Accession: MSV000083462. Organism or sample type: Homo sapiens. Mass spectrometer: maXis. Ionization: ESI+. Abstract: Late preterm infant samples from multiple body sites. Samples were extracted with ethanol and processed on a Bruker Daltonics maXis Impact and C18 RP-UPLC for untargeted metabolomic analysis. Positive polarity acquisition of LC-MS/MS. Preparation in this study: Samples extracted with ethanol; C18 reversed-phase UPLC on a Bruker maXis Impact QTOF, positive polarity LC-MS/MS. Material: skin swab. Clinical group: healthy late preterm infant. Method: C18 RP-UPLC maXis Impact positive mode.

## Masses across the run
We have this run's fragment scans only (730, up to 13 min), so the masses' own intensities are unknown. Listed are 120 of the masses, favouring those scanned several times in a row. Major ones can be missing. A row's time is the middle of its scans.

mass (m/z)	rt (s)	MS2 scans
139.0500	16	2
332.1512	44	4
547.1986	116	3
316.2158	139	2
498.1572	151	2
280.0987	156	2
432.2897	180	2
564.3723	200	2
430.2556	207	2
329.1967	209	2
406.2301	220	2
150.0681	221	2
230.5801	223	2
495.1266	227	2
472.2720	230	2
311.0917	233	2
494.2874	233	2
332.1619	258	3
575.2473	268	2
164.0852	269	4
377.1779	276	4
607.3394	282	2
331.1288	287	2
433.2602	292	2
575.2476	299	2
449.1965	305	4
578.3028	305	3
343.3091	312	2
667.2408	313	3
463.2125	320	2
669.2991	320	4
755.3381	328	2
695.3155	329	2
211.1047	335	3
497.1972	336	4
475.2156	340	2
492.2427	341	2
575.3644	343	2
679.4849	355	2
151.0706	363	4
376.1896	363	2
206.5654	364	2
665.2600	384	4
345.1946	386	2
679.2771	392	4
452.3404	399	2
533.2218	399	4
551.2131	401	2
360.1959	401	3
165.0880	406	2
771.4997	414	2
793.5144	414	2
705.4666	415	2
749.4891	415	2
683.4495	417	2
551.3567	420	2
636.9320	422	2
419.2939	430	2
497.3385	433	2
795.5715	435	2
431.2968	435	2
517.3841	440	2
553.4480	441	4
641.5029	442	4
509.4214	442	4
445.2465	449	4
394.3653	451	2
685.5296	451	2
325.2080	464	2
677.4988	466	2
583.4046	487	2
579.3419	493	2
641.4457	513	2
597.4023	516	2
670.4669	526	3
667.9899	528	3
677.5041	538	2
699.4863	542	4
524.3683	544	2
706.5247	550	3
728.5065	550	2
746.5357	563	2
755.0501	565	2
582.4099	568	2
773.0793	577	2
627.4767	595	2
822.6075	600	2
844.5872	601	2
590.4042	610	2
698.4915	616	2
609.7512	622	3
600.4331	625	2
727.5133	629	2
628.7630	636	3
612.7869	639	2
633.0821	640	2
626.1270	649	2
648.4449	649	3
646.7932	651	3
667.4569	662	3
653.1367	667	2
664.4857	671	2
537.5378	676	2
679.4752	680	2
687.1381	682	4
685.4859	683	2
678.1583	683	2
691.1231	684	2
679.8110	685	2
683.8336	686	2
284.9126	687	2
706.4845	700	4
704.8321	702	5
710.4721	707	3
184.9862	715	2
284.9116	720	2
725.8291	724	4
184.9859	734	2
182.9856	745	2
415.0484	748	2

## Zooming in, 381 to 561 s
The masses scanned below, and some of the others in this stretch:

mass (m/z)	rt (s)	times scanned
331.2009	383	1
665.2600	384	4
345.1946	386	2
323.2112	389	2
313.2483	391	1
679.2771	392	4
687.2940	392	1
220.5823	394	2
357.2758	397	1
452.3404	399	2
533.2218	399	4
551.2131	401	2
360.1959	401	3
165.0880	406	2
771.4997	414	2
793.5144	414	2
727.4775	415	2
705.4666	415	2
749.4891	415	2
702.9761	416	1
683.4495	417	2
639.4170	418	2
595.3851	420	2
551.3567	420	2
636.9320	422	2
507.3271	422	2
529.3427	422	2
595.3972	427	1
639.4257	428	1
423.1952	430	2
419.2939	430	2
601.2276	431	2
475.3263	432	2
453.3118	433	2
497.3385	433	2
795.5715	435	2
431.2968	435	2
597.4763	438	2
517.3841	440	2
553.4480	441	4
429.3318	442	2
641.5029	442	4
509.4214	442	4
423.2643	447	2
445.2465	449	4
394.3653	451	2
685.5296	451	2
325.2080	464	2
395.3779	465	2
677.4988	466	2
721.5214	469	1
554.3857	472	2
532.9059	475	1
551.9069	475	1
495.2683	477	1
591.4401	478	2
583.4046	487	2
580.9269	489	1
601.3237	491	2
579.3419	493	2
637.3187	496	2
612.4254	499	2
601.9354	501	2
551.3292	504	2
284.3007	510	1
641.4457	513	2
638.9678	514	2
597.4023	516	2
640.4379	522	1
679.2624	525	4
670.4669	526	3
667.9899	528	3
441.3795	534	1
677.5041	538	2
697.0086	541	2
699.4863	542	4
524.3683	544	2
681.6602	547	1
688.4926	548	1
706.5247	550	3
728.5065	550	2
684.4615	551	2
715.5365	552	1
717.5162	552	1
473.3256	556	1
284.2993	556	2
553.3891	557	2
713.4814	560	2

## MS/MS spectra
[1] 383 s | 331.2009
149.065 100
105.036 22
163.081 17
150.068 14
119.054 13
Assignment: Ion formula probably C19H27N2O3+. The call may need more than this one scan. Much of the strong signal is not assigned to this ion.

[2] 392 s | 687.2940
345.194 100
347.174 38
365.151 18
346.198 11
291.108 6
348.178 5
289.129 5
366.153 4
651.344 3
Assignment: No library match. No confident formula.

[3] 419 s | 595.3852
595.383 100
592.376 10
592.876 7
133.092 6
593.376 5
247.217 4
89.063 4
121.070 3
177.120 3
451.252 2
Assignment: Ion formula probably C31H56NaO9+. A better scan would help confirm this.

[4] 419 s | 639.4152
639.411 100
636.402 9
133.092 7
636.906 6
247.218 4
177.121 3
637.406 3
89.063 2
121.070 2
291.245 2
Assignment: Ion formula probably C33H60NaO10+. A better scan would help confirm this.

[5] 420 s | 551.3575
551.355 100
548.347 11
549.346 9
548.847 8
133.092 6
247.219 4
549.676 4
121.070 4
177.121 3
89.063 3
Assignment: Ion formula probably C29H52NaO8+. This ion alone may not settle the call.

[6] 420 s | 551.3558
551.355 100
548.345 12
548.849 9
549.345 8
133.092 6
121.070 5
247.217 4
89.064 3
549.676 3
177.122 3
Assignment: Ion formula probably C29H52NaO8+. This ion alone may not settle the call.

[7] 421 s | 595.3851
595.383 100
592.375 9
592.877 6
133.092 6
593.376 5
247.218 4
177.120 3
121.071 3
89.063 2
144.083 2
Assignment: Ion formula probably C31H56NaO9+. A better scan would help confirm this.

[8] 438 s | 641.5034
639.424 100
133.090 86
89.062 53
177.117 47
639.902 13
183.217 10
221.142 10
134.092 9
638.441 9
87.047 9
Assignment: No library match. No confident formula. Small ions: 89.062 C4H9O2+. Possible markers: 89.062 (polyethylene glycol unit).

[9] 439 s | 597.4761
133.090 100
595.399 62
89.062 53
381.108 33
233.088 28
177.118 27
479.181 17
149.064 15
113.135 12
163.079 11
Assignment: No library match. No confident formula. Small ions: 113.135 C8H17+.

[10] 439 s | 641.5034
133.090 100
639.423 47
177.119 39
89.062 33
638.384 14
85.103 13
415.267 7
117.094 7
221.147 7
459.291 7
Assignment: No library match. No confident formula. Small ions: 85.103 C6H13+.

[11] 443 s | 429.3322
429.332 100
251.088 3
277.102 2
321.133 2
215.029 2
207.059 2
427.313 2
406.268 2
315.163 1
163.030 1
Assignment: Ion formula probably C23H45N2O5+. This ion alone may not settle the call.

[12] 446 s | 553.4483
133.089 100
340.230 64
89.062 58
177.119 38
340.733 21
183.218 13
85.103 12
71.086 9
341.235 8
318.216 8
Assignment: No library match. No confident formula. Small ions: 71.086 C5H11+.

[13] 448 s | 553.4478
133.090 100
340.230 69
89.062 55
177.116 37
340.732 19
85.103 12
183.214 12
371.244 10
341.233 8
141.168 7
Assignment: Ion formula probably C28H61N2O8+. This ion alone may not settle the call. Confidence 0.72.
Peak formulas, by exact mass:
- 85.103: C6H13+
- 340.230: C15H34NO7+
- 371.244: C15H35N2O8+ loss of C13H26

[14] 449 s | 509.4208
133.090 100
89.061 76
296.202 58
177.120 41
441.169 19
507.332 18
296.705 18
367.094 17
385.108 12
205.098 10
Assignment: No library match. No confident formula. Small ions: 89.061 C4H9O2+. Possible markers: 89.061 (polyethylene glycol unit).

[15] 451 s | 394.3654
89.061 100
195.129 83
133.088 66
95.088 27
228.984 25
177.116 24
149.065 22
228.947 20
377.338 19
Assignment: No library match. No confident formula. Neutral losses: NH3 to 377.338. Small ions: 89.061 C4H9O2+. Possible markers: 89.061 (polyethylene glycol unit).

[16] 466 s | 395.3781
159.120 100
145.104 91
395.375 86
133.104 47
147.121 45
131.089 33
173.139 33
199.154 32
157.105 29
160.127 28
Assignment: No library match. No confident formula.

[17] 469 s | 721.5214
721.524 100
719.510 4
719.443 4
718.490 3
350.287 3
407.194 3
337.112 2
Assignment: Ion formula probably C40H74NaO9+. This ion alone may not settle the call.

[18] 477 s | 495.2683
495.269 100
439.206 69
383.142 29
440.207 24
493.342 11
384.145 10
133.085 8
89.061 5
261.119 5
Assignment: Tentatively tris(4-tert-butylphenyl) phosphate, CC(C)(C)c1ccc(OP(=O)(Oc2ccc(C(C)(C)C)cc2)Oc2ccc(C(C)(C)C)cc2)cc1 (C30H39O4P, [M+H]+). Confidence 0.63. Class: Organic phosphoric acids and derivatives.
Chance of each structure for C30H39O4P [M+H]+:
- tris(4-tert-butylphenyl) phosphate, CC(C)(C)c1ccc(OP(=O)(Oc2ccc(C(C)(C)C)cc2)Oc2ccc(C(C)(C)C)cc2)cc1 0.63
- Tris(tert-butylphenyl) phosphate, CC(C)(C)c1ccccc1OP(=O)(Oc1ccccc1C(C)(C)C)Oc1ccccc1C(C)(C)C 0.04
- tris(3-tert-butylphenyl) phosphate, CC(C)(C)c1cccc(OP(=O)(Oc2cccc(C(C)(C)C)c2)Oc2cccc(C(C)(C)C)c2)c1 0.03
- other 0.30
Peak formulas, by exact mass:
- 383.142: C22H24O4P+ loss of C8H16
- 439.206: C26H32O4P+ loss of C4H8
- 495.269: precursor

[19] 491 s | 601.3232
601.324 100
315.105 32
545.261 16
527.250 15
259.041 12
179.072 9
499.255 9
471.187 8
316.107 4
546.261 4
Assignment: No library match. Formula candidates: C30H49O12+, score 0.35. Neutral losses: C4H8 to 545.261.

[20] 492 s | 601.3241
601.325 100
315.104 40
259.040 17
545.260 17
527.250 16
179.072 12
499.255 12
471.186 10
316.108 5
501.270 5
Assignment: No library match. Formula candidates: C30H49O12+, score 0.27. Neutral losses: C4H8 to 545.260.

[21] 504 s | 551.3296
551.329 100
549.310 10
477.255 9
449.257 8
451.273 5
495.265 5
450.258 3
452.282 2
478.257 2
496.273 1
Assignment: Ion formula probably C33H44FN2O4+. A better scan would help confirm this. Confidence 0.72.
Chance of each structure for C33H43FN2O4 [M+H]+:
- Cc1nc2c(cc(C3CCC(C)(C)CC3)n2C)c(-c2cc(F)c3c(c2C)CCCO3)c1C(OC(C)(C)C)C(=O)O 0.27
- other 0.73
Peak formulas, by exact mass:
- 452.282: C28H38NO4+ loss of C5H6FN
- 477.255: C29H34FN2O3+ loss of C4H10O
- 495.265: C29H36FN2O4+ loss of C4H8
- 551.329: precursor

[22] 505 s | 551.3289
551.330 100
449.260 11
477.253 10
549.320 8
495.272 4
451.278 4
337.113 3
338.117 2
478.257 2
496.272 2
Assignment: Ion C33H44FN2O4+, likely [M+H]+ of C33H43FN2O4; structure open. A better scan would help confirm this. Confidence 0.71.
Chance of each structure for C33H43FN2O4 [M+H]+:
- Cc1nc2c(cc(C3CCC(C)(C)CC3)n2C)c(-c2cc(F)c3c(c2C)CCCO3)c1C(OC(C)(C)C)C(=O)O 0.27
- other 0.73
Peak formulas, by exact mass:
- 338.117: C20H17FNO3+
- 477.253: C29H34FN2O3+ loss of C4H10O
- 495.272: C29H36FN2O4+ loss of C4H8
- 551.330: precursor

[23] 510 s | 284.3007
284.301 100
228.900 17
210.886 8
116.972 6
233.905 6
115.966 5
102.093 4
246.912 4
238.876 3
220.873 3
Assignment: Reads as inorganic or metal-containing ion. Confidence 0.80.

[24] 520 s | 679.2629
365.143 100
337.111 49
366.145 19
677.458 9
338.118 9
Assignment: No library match. Formula candidates: C33H43O15+, score 0.25.

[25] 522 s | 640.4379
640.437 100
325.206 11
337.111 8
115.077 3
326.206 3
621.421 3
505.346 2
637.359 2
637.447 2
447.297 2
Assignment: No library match. Formula candidates: C35H63NO7P+, score 0.08.

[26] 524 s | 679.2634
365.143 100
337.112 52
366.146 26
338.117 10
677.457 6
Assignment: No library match. Formula candidates: C33H43O15+, score 0.25.

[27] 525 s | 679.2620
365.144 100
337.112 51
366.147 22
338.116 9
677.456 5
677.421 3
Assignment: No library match. Formula candidates: C33H43O15+, score 0.40.

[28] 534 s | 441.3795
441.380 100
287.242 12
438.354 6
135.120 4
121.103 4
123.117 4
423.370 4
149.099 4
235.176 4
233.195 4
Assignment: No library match. No confident formula. Neutral losses: H2O to 423.370.

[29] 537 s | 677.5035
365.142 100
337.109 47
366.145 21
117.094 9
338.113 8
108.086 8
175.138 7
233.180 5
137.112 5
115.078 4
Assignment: Ion formula probably C37H70N2NaO7+. A better scan would help confirm this.

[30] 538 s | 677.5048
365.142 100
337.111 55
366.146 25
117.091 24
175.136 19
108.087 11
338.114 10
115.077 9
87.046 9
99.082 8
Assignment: Ion formula probably C37H70N2NaO7+. A better scan would help confirm this.

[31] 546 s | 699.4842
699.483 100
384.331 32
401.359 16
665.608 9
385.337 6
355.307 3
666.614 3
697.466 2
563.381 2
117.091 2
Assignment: Ion formula probably C38H69NO8P+. What was isolated is the M+1 isotope of that ion.

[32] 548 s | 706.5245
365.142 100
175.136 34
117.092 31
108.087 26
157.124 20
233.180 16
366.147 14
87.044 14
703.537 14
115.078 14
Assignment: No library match. No confident formula. Small ions: 157.124 C9H17O2+, 87.044 C4H7O2+.

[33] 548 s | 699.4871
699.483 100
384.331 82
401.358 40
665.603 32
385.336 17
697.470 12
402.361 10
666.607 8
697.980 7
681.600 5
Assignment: A weak lead: PC 30:4, C38H68NO8P, [M+H]+. What was isolated is the M+1 isotope of that ion. Confidence 0.62.

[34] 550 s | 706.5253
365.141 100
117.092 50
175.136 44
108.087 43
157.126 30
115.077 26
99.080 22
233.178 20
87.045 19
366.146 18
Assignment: Ion formula probably C41H73NO6P+. This ion alone may not settle the call.

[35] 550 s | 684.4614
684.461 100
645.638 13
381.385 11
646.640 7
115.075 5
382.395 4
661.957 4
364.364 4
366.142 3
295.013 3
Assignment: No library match. No confident formula.

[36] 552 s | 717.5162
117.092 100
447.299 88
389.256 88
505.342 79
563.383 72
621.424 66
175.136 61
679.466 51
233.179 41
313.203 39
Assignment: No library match. No confident formula.

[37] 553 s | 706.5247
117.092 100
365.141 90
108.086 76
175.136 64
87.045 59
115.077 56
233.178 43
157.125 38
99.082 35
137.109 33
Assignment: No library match. No confident formula. Small ions: 137.109 C8H13N2+, 115.077 C6H11O2+, 87.045 C4H7O2+.

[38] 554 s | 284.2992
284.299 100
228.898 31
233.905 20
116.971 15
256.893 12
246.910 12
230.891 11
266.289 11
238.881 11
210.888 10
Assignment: Reads as inorganic or metal-containing ion. Confidence 0.80.

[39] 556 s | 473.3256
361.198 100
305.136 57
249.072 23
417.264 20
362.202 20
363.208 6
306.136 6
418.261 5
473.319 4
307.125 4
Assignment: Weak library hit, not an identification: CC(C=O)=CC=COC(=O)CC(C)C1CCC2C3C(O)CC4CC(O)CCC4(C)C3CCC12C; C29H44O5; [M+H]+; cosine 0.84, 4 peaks. No confident formula. Neutral losses: C4H8 to 417.264.

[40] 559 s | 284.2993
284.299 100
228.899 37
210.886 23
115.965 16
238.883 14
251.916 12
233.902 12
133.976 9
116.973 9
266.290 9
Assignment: Reads as inorganic or metal-containing ion. Confidence 0.80.

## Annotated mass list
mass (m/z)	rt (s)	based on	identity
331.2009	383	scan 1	tentatively C19H27N2O3+ (the spectrum may be mixed)
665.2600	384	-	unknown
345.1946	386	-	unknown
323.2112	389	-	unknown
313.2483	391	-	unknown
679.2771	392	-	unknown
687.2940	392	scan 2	unknown
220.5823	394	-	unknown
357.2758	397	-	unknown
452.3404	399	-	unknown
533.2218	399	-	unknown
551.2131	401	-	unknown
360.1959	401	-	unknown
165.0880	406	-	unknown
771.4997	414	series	likely an ethoxylated polymer, in a series with steps of C2H4O
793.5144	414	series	likely an ethoxylated polymer, in a series with steps of C2H4O
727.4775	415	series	likely an ethoxylated polymer, in a series with steps of C2H4O
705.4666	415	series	likely an ethoxylated polymer, in a series with steps of C2H4O
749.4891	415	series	likely an ethoxylated polymer, in a series with steps of C2H4O
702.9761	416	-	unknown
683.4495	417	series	likely an ethoxylated polymer, in a series with steps of C2H4O
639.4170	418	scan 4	tentatively C33H60NaO10+
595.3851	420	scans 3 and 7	tentatively C31H56NaO9+
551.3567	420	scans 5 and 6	tentatively C29H52NaO8+
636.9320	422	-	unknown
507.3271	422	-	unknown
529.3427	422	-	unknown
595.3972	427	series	likely an ethoxylated polymer, in a series with steps of C2H4O
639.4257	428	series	likely an ethoxylated polymer, in a series with steps of C2H4O
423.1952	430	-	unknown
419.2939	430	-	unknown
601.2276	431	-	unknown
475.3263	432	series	likely an ethoxylated polymer, in a series with steps of C2H4O
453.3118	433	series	likely an ethoxylated polymer, in a series with steps of C2H4O
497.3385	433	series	likely an ethoxylated polymer, in a series with steps of C2H4O
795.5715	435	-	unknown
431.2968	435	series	likely an ethoxylated polymer, in a series with steps of C2H4O
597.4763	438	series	likely an ethoxylated polymer, in a series with steps of C2H4O
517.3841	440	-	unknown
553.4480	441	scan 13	tentatively C28H61N2O8+
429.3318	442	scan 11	tentatively C23H45N2O5+
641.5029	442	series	likely an ethoxylated polymer, in a series with steps of C2H4O
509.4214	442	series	likely an ethoxylated polymer, in a series with steps of C2H4O
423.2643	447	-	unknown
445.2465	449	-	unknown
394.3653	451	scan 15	unknown
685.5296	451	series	likely an ethoxylated polymer, in a series with steps of C2H4O
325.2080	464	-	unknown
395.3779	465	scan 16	unknown
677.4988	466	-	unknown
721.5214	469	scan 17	tentatively C40H74NaO9+
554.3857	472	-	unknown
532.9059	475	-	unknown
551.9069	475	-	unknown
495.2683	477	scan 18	tentatively tris(4-tert-butylphenyl) phosphate, C30H39O4P [M+H]+, usually a lab contaminant
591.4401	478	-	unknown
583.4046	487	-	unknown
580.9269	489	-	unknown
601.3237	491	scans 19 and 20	unknown
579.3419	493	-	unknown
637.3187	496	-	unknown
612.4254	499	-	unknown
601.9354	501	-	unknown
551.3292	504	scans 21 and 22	probably C33H43FN2O4 [M+H]+
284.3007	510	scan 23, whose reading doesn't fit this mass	unknown
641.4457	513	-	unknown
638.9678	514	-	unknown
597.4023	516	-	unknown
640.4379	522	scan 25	unknown
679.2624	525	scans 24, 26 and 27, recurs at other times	unknown (perhaps background, or a peak's tail)
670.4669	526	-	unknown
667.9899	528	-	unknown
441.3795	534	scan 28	unknown
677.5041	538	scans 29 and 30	tentatively C37H70N2NaO7+
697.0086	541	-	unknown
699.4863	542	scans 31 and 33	perhaps an isotope peak of C38H69NO8P+
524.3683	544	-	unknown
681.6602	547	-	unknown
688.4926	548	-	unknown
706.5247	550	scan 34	tentatively C41H73NO6P+
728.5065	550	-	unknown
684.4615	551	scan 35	unknown
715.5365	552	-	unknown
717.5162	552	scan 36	unknown
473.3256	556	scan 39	unknown
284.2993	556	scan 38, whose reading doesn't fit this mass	unknown
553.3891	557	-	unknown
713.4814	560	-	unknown